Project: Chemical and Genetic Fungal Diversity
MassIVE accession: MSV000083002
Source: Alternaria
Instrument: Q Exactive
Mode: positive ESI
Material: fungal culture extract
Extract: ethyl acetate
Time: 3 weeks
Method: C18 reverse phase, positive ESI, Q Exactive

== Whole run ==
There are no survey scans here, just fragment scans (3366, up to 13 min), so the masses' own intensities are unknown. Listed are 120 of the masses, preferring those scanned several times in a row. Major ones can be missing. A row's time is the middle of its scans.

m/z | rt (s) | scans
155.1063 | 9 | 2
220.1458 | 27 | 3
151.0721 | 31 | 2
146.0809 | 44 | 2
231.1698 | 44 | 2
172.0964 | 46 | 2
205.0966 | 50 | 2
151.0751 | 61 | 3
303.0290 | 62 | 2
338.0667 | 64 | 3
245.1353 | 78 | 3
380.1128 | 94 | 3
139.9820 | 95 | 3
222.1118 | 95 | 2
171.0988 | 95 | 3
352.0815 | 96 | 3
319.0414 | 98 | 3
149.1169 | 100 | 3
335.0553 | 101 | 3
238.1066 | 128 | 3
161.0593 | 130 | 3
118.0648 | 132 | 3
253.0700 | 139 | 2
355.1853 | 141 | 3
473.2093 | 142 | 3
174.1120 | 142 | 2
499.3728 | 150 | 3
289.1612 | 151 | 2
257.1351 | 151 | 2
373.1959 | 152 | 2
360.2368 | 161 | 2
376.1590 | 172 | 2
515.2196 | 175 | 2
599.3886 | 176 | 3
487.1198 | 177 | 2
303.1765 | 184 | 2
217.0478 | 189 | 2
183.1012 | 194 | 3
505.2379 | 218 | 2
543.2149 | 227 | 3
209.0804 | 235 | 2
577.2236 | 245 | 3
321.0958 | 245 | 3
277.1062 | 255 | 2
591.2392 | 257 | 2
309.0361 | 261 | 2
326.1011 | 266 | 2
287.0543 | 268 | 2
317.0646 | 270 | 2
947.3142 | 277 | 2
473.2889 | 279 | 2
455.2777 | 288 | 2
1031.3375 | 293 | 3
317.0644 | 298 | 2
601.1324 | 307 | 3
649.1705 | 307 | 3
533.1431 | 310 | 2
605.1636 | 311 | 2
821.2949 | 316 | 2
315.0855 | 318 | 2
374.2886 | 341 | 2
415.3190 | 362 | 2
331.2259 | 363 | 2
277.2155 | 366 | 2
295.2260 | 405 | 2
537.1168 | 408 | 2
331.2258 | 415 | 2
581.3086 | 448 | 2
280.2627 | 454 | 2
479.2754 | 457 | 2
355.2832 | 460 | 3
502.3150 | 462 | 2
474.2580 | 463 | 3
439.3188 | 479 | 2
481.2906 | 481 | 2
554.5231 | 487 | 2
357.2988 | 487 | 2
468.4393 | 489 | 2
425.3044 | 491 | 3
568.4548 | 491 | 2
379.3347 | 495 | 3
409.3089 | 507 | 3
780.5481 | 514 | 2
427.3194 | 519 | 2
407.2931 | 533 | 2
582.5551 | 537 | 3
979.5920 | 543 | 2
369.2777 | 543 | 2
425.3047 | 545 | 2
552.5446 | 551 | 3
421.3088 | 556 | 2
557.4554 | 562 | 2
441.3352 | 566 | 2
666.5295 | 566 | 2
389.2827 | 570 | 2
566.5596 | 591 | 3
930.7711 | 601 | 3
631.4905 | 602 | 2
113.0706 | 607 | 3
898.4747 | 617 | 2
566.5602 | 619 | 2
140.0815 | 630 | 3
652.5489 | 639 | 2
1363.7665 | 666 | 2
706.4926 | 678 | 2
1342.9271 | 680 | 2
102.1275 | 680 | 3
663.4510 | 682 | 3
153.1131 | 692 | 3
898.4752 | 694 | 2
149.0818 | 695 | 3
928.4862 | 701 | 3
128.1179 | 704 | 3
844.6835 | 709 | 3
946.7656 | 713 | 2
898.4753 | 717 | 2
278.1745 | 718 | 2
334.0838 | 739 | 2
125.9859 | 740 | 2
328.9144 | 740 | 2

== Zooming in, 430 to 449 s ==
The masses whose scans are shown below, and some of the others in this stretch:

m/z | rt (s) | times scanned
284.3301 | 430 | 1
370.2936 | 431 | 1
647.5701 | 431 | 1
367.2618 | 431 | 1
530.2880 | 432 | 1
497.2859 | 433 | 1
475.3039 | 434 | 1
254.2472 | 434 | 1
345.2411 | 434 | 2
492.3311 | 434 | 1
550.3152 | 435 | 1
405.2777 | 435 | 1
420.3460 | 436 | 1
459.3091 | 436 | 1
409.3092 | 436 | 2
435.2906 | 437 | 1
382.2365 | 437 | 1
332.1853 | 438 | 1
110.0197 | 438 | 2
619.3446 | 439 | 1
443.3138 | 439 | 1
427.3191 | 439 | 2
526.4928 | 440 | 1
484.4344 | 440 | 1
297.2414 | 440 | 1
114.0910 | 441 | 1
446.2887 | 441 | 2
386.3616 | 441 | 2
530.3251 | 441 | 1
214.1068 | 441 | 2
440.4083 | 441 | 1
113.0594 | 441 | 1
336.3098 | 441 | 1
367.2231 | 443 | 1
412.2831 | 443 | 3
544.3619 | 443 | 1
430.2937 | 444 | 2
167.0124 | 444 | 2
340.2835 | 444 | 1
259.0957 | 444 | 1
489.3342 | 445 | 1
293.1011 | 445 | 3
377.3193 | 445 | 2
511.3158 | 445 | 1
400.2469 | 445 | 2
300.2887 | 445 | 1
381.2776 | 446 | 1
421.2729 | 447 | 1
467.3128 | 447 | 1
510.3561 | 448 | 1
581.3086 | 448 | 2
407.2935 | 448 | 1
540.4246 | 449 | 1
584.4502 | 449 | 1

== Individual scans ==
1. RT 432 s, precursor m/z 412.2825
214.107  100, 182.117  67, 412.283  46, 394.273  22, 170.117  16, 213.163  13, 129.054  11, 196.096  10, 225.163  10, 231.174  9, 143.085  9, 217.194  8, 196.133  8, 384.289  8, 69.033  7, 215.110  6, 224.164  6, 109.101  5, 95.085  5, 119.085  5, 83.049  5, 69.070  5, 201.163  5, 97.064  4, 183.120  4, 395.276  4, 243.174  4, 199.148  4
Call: The ion is C26H38NO3+. Estimated probability 0.99. Class: Prenol lipids.
Peaks:
  69.033 = C4H5O+
  69.070 = C5H9+
  83.049 = C5H7O+
  95.085 = C7H11+
  97.064 = C6H9O+
  109.101 = C8H13+
  119.085 = C9H11+
  129.054 = C6H9O3+
  143.085 = C11H11+
  170.117 = C9H16NO2+
  182.117 = C10H16NO2+
  196.096 = C10H14NO3+
  196.133 = C11H18NO2+
  201.163 = C15H21+
  213.163 = C16H21+
  217.194 = C16H25+
  224.164 = C13H22NO2+
  225.163 = C17H21+
  231.174 = C16H23O+
  384.289 = C25H38NO2+ (CO lost)
  394.273 = C26H36NO2+ (H2O lost)
  412.283 = C26H38NO3+ (precursor)

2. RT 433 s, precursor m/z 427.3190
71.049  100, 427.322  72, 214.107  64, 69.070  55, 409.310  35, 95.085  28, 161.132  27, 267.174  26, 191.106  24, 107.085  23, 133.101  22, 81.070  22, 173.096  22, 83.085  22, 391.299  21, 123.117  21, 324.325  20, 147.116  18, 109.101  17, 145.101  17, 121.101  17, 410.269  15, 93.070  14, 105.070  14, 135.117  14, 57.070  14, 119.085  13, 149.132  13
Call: Ion C28H43O3+, likely [M+H]+ of C28H42O3; structure open. Estimated probability 0.74.
Peaks:
  57.070 = C4H9+
  69.070 = C5H9+
  71.049 = C4H7O+
  81.070 = C6H9+
  83.085 = C6H11+
  93.070 = C7H9+
  95.085 = C7H11+
  105.070 = C8H9+
  107.085 = C8H11+
  109.101 = C8H13+
  119.085 = C9H11+
  121.101 = C9H13+
  123.117 = C9H15+
  133.101 = C10H13+
  135.117 = C10H15+
  145.101 = C11H13+
  147.116 = C11H15+
  149.132 = C11H17+
  161.132 = C12H17+
  173.096 = C12H13O+
  191.106 = C12H15O2+
  267.174 = C19H23O+
  391.299 = C28H39O+ (2 H2O lost)
  427.322 = C28H43O3+ (precursor)

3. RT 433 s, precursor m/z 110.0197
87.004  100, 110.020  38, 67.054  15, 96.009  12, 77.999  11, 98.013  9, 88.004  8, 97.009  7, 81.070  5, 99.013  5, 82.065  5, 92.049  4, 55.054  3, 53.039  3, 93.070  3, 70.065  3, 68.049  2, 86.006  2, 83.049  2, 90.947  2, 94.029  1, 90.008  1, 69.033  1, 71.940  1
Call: Reads as inorganic or metal-containing ion. A better scan would help confirm this. Estimated probability 0.89.

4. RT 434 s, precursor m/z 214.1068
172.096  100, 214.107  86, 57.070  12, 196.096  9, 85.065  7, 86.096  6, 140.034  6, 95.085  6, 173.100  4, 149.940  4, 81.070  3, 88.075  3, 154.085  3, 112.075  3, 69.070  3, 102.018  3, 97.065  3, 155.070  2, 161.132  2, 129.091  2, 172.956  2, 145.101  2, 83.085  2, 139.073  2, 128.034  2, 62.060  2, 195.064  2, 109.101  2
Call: The ion is C10H16NO4+. Estimated probability 1.00.
Peaks:
  57.070 = C4H9+
  85.065 = C5H9O+
  86.096 = C5H12N+
  95.085 = C7H11+
  140.034 = C6H6NO3+ (C4H10O lost)
  172.096 = C8H14NO3+ (C2H2O lost)
  196.096 = C10H14NO3+ (H2O lost)
  214.107 = C10H16NO4+ (precursor)

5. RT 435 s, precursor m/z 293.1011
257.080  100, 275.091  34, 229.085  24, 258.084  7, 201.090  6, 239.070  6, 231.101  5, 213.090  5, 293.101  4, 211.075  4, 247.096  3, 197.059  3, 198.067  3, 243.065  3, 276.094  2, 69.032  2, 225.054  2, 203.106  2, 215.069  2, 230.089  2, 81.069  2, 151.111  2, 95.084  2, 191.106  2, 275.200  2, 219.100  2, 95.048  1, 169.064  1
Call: [M+H]+ of Altenuene (C15H16O6); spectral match. O1C(=O)c2c(O)cc(OC)cc2C2=CC(O)C(O)CC12C Regioisomers cannot be ruled out by MS2.
Peaks:
  169.064 = C12H9O+
  191.106 = C12H15O2+
  197.059 = C13H9O2+
  201.090 = C13H13O2+ (C2H4O4 lost)
  203.106 = C13H15O2+ (C2H2O4 lost)
  211.075 = C14H11O2+
  213.090 = C14H13O2+ (CH4O4 lost)
  215.069 = C13H11O3+ (C2H6O3 lost)
  219.100 = C13H15O3+ (C2H2O3 lost)
  225.054 = C14H9O3+
  229.085 = C14H13O3+ (CH2O2 + H2O lost)
  231.101 = C14H15O3+ (CH2O3 lost)
  239.070 = C15H11O3+ (3 H2O lost)
  247.096 = C14H15O4+ (CH2O2 lost)
  257.080 = C15H13O4+ (2 H2O lost)
  275.091 = C15H15O5+ (H2O lost)
  293.101 = C15H17O6+ (precursor)

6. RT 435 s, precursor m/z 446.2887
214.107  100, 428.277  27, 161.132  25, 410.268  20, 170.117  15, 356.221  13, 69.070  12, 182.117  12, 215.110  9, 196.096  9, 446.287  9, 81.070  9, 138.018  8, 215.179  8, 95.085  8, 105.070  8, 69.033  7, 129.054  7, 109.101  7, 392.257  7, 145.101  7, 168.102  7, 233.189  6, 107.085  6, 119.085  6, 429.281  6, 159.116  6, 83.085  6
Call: Level 3: related to the [M+H]+ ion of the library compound, CCC(C)c1c(O)c(C(=O)C2C3C(C)CC(C)CC3C=CC2C2(C)OC2C)c(O)n1C, with +O (+15.9949 Da). That gives C26H39NO5 ([M+H]+). The formula is firmer than the structure.
Peaks:
  69.070 = C5H9+
  81.070 = C6H9+
  95.085 = C7H11+
  105.070 = C8H9+
  107.085 = C8H11+
  109.101 = C8H13+
  119.085 = C9H11+
  145.101 = C11H13+
  159.116 = C12H15+
  161.132 = C12H17+
  168.102 = C9H14NO2+
  170.117 = C9H16NO2+
  182.117 = C10H16NO2+
  196.096 = C10H14NO3+
  214.107 = C10H16NO4+
  215.179 = C16H23+
  233.189 = C16H25O+
  356.221 = C22H30NO3+ (C4H10O2 lost)
  410.268 = C26H36NO3+ (2 H2O lost)
  428.277 = C26H38NO4+ (H2O lost)
  446.287 = C26H40NO5+ (precursor)

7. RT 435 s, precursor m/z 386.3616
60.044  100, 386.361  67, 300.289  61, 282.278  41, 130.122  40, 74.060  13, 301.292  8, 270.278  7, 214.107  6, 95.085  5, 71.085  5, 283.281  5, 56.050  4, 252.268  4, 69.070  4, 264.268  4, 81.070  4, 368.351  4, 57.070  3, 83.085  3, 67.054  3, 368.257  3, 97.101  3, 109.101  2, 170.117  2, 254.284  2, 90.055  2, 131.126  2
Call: The ion is C23H48NO3+. Estimated probability 0.96.
Peaks:
  56.050 = C3H6N+
  60.044 = C2H6NO+
  69.070 = C5H9+
  71.085 = C5H11+
  74.060 = C3H8NO+
  95.085 = C7H11+
  130.122 = C7H16NO+
  252.268 = C17H34N+
  270.278 = C17H36NO+
  282.278 = C18H36NO+
  300.289 = C18H38NO2+ (C5H10O lost)
  386.361 = C23H48NO3+ (precursor)

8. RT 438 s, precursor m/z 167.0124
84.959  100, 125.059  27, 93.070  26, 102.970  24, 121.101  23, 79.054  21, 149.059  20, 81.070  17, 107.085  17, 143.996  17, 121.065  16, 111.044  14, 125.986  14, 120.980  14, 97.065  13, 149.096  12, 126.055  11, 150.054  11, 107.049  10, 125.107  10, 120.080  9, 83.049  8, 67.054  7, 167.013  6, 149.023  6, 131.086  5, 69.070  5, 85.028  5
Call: Tentative composition C11H3O2+. May be an in-source fragment.

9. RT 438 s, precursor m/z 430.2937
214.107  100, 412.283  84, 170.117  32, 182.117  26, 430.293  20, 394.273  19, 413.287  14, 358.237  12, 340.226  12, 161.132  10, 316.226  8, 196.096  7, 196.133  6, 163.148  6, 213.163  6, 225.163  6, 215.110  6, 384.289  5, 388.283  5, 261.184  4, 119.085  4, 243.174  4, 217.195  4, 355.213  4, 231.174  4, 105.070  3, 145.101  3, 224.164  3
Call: C26H39NO4, [M+H]+, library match (level 2). SMILES CCC(C)c1c(O)c(C(=O)C2C3C(C)CC(C)CC3C=CC2C2(C)OC2C)c(O)n1C.
Peaks:
  105.070 = C8H9+
  119.085 = C9H11+
  145.101 = C11H13+
  161.132 = C12H17+
  163.148 = C12H19+
  170.117 = C9H16NO2+ (*c1c(O)c(C(C)CC)n(C)c1O)
  182.117 = C10H16NO2+
  196.096 = C10H14NO3+ (*C(=O)c1c(O)c(C(C)CC)n(C)c1O)
  196.133 = C11H18NO2+
  213.163 = C16H21+
  214.107 = C10H16NO4+
  217.195 = C16H25+
  224.164 = C13H22NO2+
  225.163 = C17H21+
  231.174 = C16H23O+
  243.174 = C17H23O+
  261.184 = C17H25O2+ (*C(=O)C1C2C(C)CC(C)CC2C=CC1C1(C)OC1C)
  316.226 = C20H30NO2+
  340.226 = C22H30NO2+ (C4H10O2 lost)
  358.237 = C22H32NO3+ (*C1C=CC2CC(C)CC(C)C2C1C(=O)c1c(O)c(C(C)CC)n(C)c1O)
  384.289 = C25H38NO2+ (CH2O2 lost)
  388.283 = C24H38NO3+ (C2H2O lost)
  394.273 = C26H36NO2+ (2 H2O lost)
  412.283 = C26H38NO3+ (H2O lost)
  430.293 = C26H40NO4+ (precursor)

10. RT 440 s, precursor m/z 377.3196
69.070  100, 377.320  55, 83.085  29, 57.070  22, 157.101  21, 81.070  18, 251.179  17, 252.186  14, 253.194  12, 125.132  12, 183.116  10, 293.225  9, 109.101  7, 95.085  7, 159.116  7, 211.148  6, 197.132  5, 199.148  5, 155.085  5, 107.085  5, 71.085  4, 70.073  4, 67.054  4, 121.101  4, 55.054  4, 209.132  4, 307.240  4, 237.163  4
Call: The ion is C28H41+. Estimated probability 1.00.
Peaks:
  57.070 = C4H9+
  67.054 = C5H7+
  69.070 = C5H9+
  71.085 = C5H11+
  81.070 = C6H9+
  83.085 = C6H11+
  95.085 = C7H11+
  107.085 = C8H11+
  109.101 = C8H13+
  121.101 = C9H13+
  125.132 = C9H17+
  155.085 = C12H11+
  157.101 = C12H13+
  159.116 = C12H15+
  183.116 = C14H15+
  197.132 = C15H17+
  199.148 = C15H19+
  211.148 = C16H19+
  251.179 = C19H23+
  252.186 = C19H24+•
  253.194 = C19H25+
  293.225 = C22H29+ (C6H12 lost)
  377.320 = C28H41+ (precursor)

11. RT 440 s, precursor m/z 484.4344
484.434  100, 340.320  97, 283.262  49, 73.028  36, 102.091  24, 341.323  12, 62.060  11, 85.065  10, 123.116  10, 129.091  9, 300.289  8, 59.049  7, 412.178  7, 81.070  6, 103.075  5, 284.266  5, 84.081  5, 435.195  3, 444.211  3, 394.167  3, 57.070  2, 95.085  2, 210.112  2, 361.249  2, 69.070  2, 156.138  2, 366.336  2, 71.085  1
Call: Tentative composition C29H58NO4+. Estimated probability 0.88.
Peaks:
  59.049 = C3H7O+
  62.060 = C2H8NO+
  73.028 = C3H5O2+
  81.070 = C6H9+
  84.081 = C5H10N+
  85.065 = C5H9O+
  102.091 = C5H12NO+
  103.075 = C5H11O2+
  123.116 = C9H15+
  129.091 = C7H13O2+
  283.262 = C18H35O2+
  300.289 = C18H38NO2+
  340.320 = C21H42NO2+
  484.434 = C29H58NO4+ (precursor)

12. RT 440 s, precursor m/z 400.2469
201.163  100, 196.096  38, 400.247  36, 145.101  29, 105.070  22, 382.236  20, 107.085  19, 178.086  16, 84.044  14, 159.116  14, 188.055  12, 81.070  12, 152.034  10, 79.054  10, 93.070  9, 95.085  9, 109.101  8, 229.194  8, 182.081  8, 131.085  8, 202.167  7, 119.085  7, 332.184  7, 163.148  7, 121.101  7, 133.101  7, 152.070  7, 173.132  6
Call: Level 3: C24H33NO4 | [M+H]+ | Altersetin or isomer | C1CC(C)CC2C=CC(C=CC=CC)C(C)(C(O)=C3C(=O)C(C(C)O)N=C3O)C12 Alternative with the same formula: CC=CC=CC1C=CC2CC(C)CCC2C1(C)C(=O)c1c(O)[nH]c(C(C)O)c1O.
Peaks:
  79.054 = C6H7+
  81.070 = C6H9+
  84.044 = C4H6NO+
  93.070 = C7H9+
  95.085 = C7H11+
  105.070 = C8H9+
  107.085 = C8H11+
  109.101 = C8H13+
  119.085 = C9H11+
  121.101 = C9H13+
  131.085 = C10H11+
  133.101 = C10H13+
  145.101 = C11H13+
  152.034 = C7H6NO3+
  152.070 = C8H10NO2+
  159.116 = C12H15+
  163.148 = C12H19+
  173.132 = C13H17+
  178.086 = C10H12NO2+
  182.081 = C9H12NO3+
  196.096 = C10H14NO3+
  201.163 = C15H21+
  332.184 = C19H26NO4+ (C5H8 lost)
  382.236 = C24H32NO3+ (H2O lost)
  400.247 = C24H34NO4+ (precursor)

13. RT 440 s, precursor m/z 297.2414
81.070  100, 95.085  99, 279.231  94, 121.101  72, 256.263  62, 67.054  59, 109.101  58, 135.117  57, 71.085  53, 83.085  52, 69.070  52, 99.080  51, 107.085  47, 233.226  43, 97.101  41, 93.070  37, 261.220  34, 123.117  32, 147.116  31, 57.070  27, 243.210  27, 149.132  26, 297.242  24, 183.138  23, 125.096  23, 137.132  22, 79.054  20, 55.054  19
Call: The ion is C18H33O3+. Estimated probability 1.00.
Peaks:
  55.054 = C4H7+
  57.070 = C4H9+
  67.054 = C5H7+
  69.070 = C5H9+
  71.085 = C5H11+
  79.054 = C6H7+
  81.070 = C6H9+
  83.085 = C6H11+
  93.070 = C7H9+
  95.085 = C7H11+
  97.101 = C7H13+
  99.080 = C6H11O+
  107.085 = C8H11+
  109.101 = C8H13+
  121.101 = C9H13+
  123.117 = C9H15+
  125.096 = C8H13O+
  135.117 = C10H15+
  137.132 = C10H17+
  147.116 = C11H15+
  149.132 = C11H17+
  183.138 = C11H19O2+
  233.226 = C17H29+ (CH2O2 + H2O lost)
  243.210 = C18H27+ (3 H2O lost)
  261.220 = C18H29O+ (2 H2O lost)
  279.231 = C18H31O2+ (H2O lost)
  297.242 = C18H33O3+ (precursor)

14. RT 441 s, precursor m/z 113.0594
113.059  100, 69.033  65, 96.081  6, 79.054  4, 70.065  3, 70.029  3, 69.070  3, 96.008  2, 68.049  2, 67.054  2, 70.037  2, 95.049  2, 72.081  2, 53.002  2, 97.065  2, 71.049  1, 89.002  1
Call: Tentatively (Hydroxyethyl)methacrylate, C=C(C)C(=O)OCCO (C6H10O3, [M+H-H2O]+). Estimated probability 0.67.
Candidates for C6H10O3 [M+H-H2O]+, with the chance of each:
  (Hydroxyethyl)methacrylate, C=C(C)C(=O)OCCO: 0.67
  none of these: 0.33
Peaks:
  69.033 = C4H5O+ (C2H4O lost)
  69.070 = C5H9+ (CO2 lost)
  113.059 = C6H9O2+ (precursor)

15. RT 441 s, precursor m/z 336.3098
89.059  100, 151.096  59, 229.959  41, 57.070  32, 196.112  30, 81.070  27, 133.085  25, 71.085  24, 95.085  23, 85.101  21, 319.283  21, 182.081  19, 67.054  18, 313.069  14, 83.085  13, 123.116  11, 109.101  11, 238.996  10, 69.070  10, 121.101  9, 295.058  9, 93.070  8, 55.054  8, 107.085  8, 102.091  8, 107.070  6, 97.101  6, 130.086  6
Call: [M+NH4]+ of C18H38O4; probably Triethylene Glycol Monododecyl Ether, CCCCCCCCCCCCOCCOCCOCCO or a near isomer. Estimated probability 0.71.
Peaks:
  55.054 = C4H7+
  57.070 = C4H9+
  67.054 = C5H7+
  69.070 = C5H9+
  71.085 = C5H11+
  81.070 = C6H9+
  83.085 = C6H11+
  85.101 = C6H13+
  93.070 = C7H9+
  95.085 = C7H11+
  97.101 = C7H13+
  107.070 = C4H11O3+
  107.085 = C8H11+
  109.101 = C8H13+
  121.101 = C9H13+
  123.116 = C9H15+
  151.096 = C6H15O4+
  319.283 = C18H39O4+ (NH3 lost)

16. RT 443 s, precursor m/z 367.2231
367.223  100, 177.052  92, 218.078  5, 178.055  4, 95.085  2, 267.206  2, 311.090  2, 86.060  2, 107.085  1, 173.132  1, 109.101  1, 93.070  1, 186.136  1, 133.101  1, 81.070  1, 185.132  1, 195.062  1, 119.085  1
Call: Tentative composition C22H32NaO3+. Estimated probability 0.81.
Candidates for C22H32O3 [M+Na]+, with the chance of each:
  Tricycloalternarene 4a, COC1CCC(=O)C2=C1OC1(C)CC=C(C(C)CCC=C(C)C)C1C2: 0.19
  Tricycloalternarene 4b, COC1CCC2=C(CC3C(C(C)CCC=C(C)C)=CCC3(C)O2)C1=O: 0.16
  none of these: 0.65
Peaks:
  177.052 = C8H10NaO3+
  367.223 = C22H32NaO3+ (precursor)

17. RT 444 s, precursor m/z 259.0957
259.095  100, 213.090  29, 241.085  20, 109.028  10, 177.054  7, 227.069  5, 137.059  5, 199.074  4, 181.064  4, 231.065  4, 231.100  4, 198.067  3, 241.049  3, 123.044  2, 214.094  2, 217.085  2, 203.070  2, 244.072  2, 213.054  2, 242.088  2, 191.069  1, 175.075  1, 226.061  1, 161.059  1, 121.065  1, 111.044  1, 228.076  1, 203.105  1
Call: Ion C15H15O4+, likely [M+H]+ of C15H14O4; structure open. Estimated probability 0.94.
Peaks:
  109.028 = C6H5O2+
  111.044 = C6H7O2+
  121.065 = C8H9O+
  123.044 = C7H7O2+
  137.059 = C8H9O2+
  161.059 = C10H9O2+ (C5H6O2 lost)
  175.075 = C11H11O2+ (C4H4O2 lost)
  177.054 = C10H9O3+ (C5H6O lost)
  181.064 = C13H9O+ (C2H6O3 lost)
  191.069 = C11H11O3+ (C4H4O lost)
  198.067 = C13H10O2+•
  199.074 = C13H11O2+ (C2H4O2 lost)
  203.070 = C12H11O3+ (C3H4O lost)
  203.105 = C13H15O2+ (C2O2 lost)
  213.054 = C13H9O3+ (C2H6O lost)
  213.090 = C14H13O2+ (CH2O2 lost)
  217.085 = C13H13O3+ (C2H2O lost)
  227.069 = C14H11O3+ (CH4O lost)
  231.065 = C13H11O4+ (C2H4 lost)
  231.100 = C14H15O3+ (CO lost)
  241.085 = C15H13O3+ (H2O lost)
  259.095 = C15H15O4+ (precursor)

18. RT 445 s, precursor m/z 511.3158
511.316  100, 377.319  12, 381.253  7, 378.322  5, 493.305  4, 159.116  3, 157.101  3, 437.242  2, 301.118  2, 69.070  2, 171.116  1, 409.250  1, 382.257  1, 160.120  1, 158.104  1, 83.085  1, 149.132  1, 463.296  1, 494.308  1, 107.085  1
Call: Tentative composition C25H48N2NaO5S+. Estimated probability 0.56.
Candidates for C25H48N2O5S [M+Na]+, with the chance of each:
  CCCCCCCCCCCCCC(=O)SCCNC(=O)CCNC(=O)C(O)C(C)(C)CO (in silico): 0.18
  none of these: 0.82
Peaks:
  69.070 = C5H9+
  83.085 = C6H11+
  107.085 = C8H11+
  149.132 = C11H17+
  157.101 = C12H13+
  159.116 = C12H15+
  171.116 = C13H15+
  301.118 = C11H22N2NaO4S+
  377.319 = C20H45N2O2S+
  381.253 = C19H38N2NaO2S+
  437.242 = C21H38N2NaO4S+ (C4H10O lost)
  463.296 = C24H44N2NaO3S+ (CH4O2 lost)
  493.305 = C25H46N2NaO4S+ (H2O lost)
  511.316 = C25H48N2NaO5S+ (precursor)

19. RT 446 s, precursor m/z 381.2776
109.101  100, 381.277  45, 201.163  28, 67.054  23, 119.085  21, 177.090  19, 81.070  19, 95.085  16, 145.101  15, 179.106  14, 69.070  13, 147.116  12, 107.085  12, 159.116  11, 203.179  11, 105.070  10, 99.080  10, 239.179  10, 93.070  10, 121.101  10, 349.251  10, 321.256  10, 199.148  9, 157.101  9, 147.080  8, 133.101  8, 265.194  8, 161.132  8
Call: Ion C26H37O2+, likely [M+H-2H2O]+ of C26H40O4; structure open. Estimated probability 0.81. Class: Prenol lipids.
Candidates for C26H40O4 [M+H-2H2O]+, with the chance of each:
  COC1CC2C(C)(CCC23OC(C=C(C)C)CC3C)CC2C3C1=COC3CC2(C)O: 0.11
  none of these: 0.89
Peaks:
  67.054 = C5H7+
  69.070 = C5H9+
  81.070 = C6H9+
  93.070 = C7H9+
  95.085 = C7H11+
  99.080 = C6H11O+
  105.070 = C8H9+
  107.085 = C8H11+
  109.101 = C8H13+
  119.085 = C9H11+
  121.101 = C9H13+
  133.101 = C10H13+
  145.101 = C11H13+
  147.080 = C10H11O+
  147.116 = C11H15+
  157.101 = C12H13+
  159.116 = C12H15+
  161.132 = C12H17+
  177.090 = C11H13O2+
  179.106 = C11H15O2+
  199.148 = C15H19+
  201.163 = C15H21+
  203.179 = C15H23+
  239.179 = C18H23+
  265.194 = C20H25+
  321.256 = C24H33+ (C2H4O2 lost)
  349.251 = C25H33O+ (CH4O lost)
  381.277 = C26H37O2+ (precursor)

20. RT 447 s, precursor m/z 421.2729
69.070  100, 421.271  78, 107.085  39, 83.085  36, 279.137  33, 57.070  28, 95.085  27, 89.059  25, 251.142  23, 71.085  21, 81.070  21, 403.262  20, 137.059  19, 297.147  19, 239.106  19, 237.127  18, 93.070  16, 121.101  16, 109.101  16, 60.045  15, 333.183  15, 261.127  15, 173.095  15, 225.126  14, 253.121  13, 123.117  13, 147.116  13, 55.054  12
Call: Tentative composition C28H37O3+. Estimated probability 0.80.
Peaks:
  55.054 = C4H7+
  57.070 = C4H9+
  69.070 = C5H9+
  71.085 = C5H11+
  81.070 = C6H9+
  83.085 = C6H11+
  93.070 = C7H9+
  95.085 = C7H11+
  107.085 = C8H11+
  109.101 = C8H13+
  121.101 = C9H13+
  123.117 = C9H15+
  137.059 = C8H9O2+
  147.116 = C11H15+
  173.095 = C12H13O+
  225.126 = C16H17O+
  237.127 = C17H17O+
  239.106 = C16H15O2+
  251.142 = C18H19O+
  253.121 = C17H17O2+
  261.127 = C19H17O+
  279.137 = C19H19O2+
  297.147 = C19H21O3+
  333.183 = C23H25O2+ (C5H12O lost)
  403.262 = C28H35O2+ (H2O lost)
  421.271 = C28H37O3+ (precursor)

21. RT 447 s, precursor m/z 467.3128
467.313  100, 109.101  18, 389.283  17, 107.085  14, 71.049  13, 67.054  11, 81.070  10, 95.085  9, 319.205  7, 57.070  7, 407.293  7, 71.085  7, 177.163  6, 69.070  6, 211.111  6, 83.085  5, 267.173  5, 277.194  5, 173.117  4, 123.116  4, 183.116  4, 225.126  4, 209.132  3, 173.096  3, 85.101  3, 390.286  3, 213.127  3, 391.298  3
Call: Tentative composition C28H44NaO4+. Another ion of the same compound would help confirm this. Estimated probability 0.54.
Peaks:
  57.070 = C4H9+
  67.054 = C5H7+
  69.070 = C5H9+
  71.049 = C4H7O+
  71.085 = C5H11+
  81.070 = C6H9+
  83.085 = C6H11+
  85.101 = C6H13+
  95.085 = C7H11+
  107.085 = C8H11+
  109.101 = C8H13+
  123.116 = C9H15+
  173.096 = C12H13O+
  173.117 = C9H17O3+
  177.163 = C13H21+
  183.116 = C14H15+
  209.132 = C16H17+
  211.111 = C15H15O+
  213.127 = C15H17O+
  225.126 = C16H17O+
  267.173 = C19H23O+
  389.283 = C28H37O+
  391.298 = C28H39O+
  407.293 = C28H39O2+
  467.313 = C28H44NaO4+ (precursor)

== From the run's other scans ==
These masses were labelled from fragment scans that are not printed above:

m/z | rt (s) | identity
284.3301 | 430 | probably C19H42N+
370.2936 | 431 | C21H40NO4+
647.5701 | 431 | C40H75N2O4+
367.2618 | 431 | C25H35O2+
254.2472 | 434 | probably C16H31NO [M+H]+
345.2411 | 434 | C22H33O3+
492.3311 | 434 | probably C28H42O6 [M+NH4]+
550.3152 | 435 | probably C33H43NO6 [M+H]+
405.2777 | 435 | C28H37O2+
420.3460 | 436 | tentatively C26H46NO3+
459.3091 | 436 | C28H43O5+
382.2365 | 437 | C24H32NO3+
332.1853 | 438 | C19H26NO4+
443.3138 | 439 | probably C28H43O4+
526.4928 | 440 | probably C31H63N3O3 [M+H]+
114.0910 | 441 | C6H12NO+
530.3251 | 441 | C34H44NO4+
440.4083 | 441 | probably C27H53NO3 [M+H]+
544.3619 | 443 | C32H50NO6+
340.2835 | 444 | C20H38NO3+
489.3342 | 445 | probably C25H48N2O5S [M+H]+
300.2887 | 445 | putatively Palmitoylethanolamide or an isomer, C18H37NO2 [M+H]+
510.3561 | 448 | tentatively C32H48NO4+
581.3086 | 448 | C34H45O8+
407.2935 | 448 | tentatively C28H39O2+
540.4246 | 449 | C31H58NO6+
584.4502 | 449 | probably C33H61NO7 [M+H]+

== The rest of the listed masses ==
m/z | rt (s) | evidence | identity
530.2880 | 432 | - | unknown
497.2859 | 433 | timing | probably [M+Na]+ of the molecule that gives 492.3311 (C28H42O6)
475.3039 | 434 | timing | probably [M+H]+ of the molecule that gives 492.3311 (C28H42O6)
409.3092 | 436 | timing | probably [M+H-H2O]+ of the molecule that gives 427.3191 (C28H42O3)
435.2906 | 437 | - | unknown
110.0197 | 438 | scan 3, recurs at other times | probably an inorganic or metal-containing ion (perhaps background, or a peak's tail)
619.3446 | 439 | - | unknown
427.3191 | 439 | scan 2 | probably C28H42O3 [M+H]+
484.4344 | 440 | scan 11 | tentatively C29H58NO4+
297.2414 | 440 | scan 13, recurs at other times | C18H33O3+ (perhaps background, or a peak's tail)
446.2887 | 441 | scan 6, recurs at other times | probably C26H39NO5 [M+H]+ (perhaps background, or a peak's tail)
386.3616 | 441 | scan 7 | C23H48NO3+
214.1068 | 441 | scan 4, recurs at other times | C10H16NO4+ (perhaps background, or a peak's tail)
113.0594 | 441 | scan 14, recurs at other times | tentatively (Hydroxyethyl)methacrylate, C6H10O3 [M+H-H2O]+, usually a lab contaminant (perhaps background, or a peak's tail)
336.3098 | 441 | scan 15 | likely Triethylene Glycol Monododecyl Ether or an isomer, C18H38O4 [M+NH4]+, usually a lab contaminant
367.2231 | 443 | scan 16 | tentatively C22H32NaO3+
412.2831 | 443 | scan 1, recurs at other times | C26H38NO3+ (perhaps background, or a peak's tail)
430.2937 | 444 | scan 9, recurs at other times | putatively CCC(C)c1c(O)c(C(=O)C2C3C(C)CC(C)CC3C=CC2C2(C)OC2C)c(O)n1C, C26H39NO4 [M+H]+ (perhaps background, or a peak's tail)
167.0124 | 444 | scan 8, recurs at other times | tentatively C11H3O2+ (perhaps background, or a peak's tail)
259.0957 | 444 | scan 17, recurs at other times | probably C15H14O4 [M+H]+ (perhaps background, or a peak's tail)
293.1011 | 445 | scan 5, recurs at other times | putatively Altenuene, C15H16O6 [M+H]+ (perhaps background, or a peak's tail)
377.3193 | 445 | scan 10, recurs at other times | C28H41+ (perhaps background, or a peak's tail)
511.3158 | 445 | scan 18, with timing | probably [M+Na]+ of the molecule that gives 489.3342 (C25H48N2O5S)
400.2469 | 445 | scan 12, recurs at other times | tentatively Altersetin or an isomer, C24H33NO4 [M+H]+ (perhaps background, or a peak's tail)
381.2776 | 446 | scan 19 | probably C26H40O4 [M+H-2H2O]+
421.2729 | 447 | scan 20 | tentatively C28H37O3+
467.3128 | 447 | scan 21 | tentatively C28H44NaO4+

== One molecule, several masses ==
- At 434 s, 3 masses probably come from one molecule, C28H42O6: 492.3311 [M+NH4]+, 475.3039 [M+H]+ and 497.2859 [M+Na]+.
- At 439 s, 2 masses probably come from one molecule, C28H42O3: 427.3191 [M+H]+ and 409.3092 [M+H-H2O]+.
- At 445 s, 2 masses probably come from one molecule, C25H48N2O5S: 489.3342 [M+H]+ and 511.3158 [M+Na]+.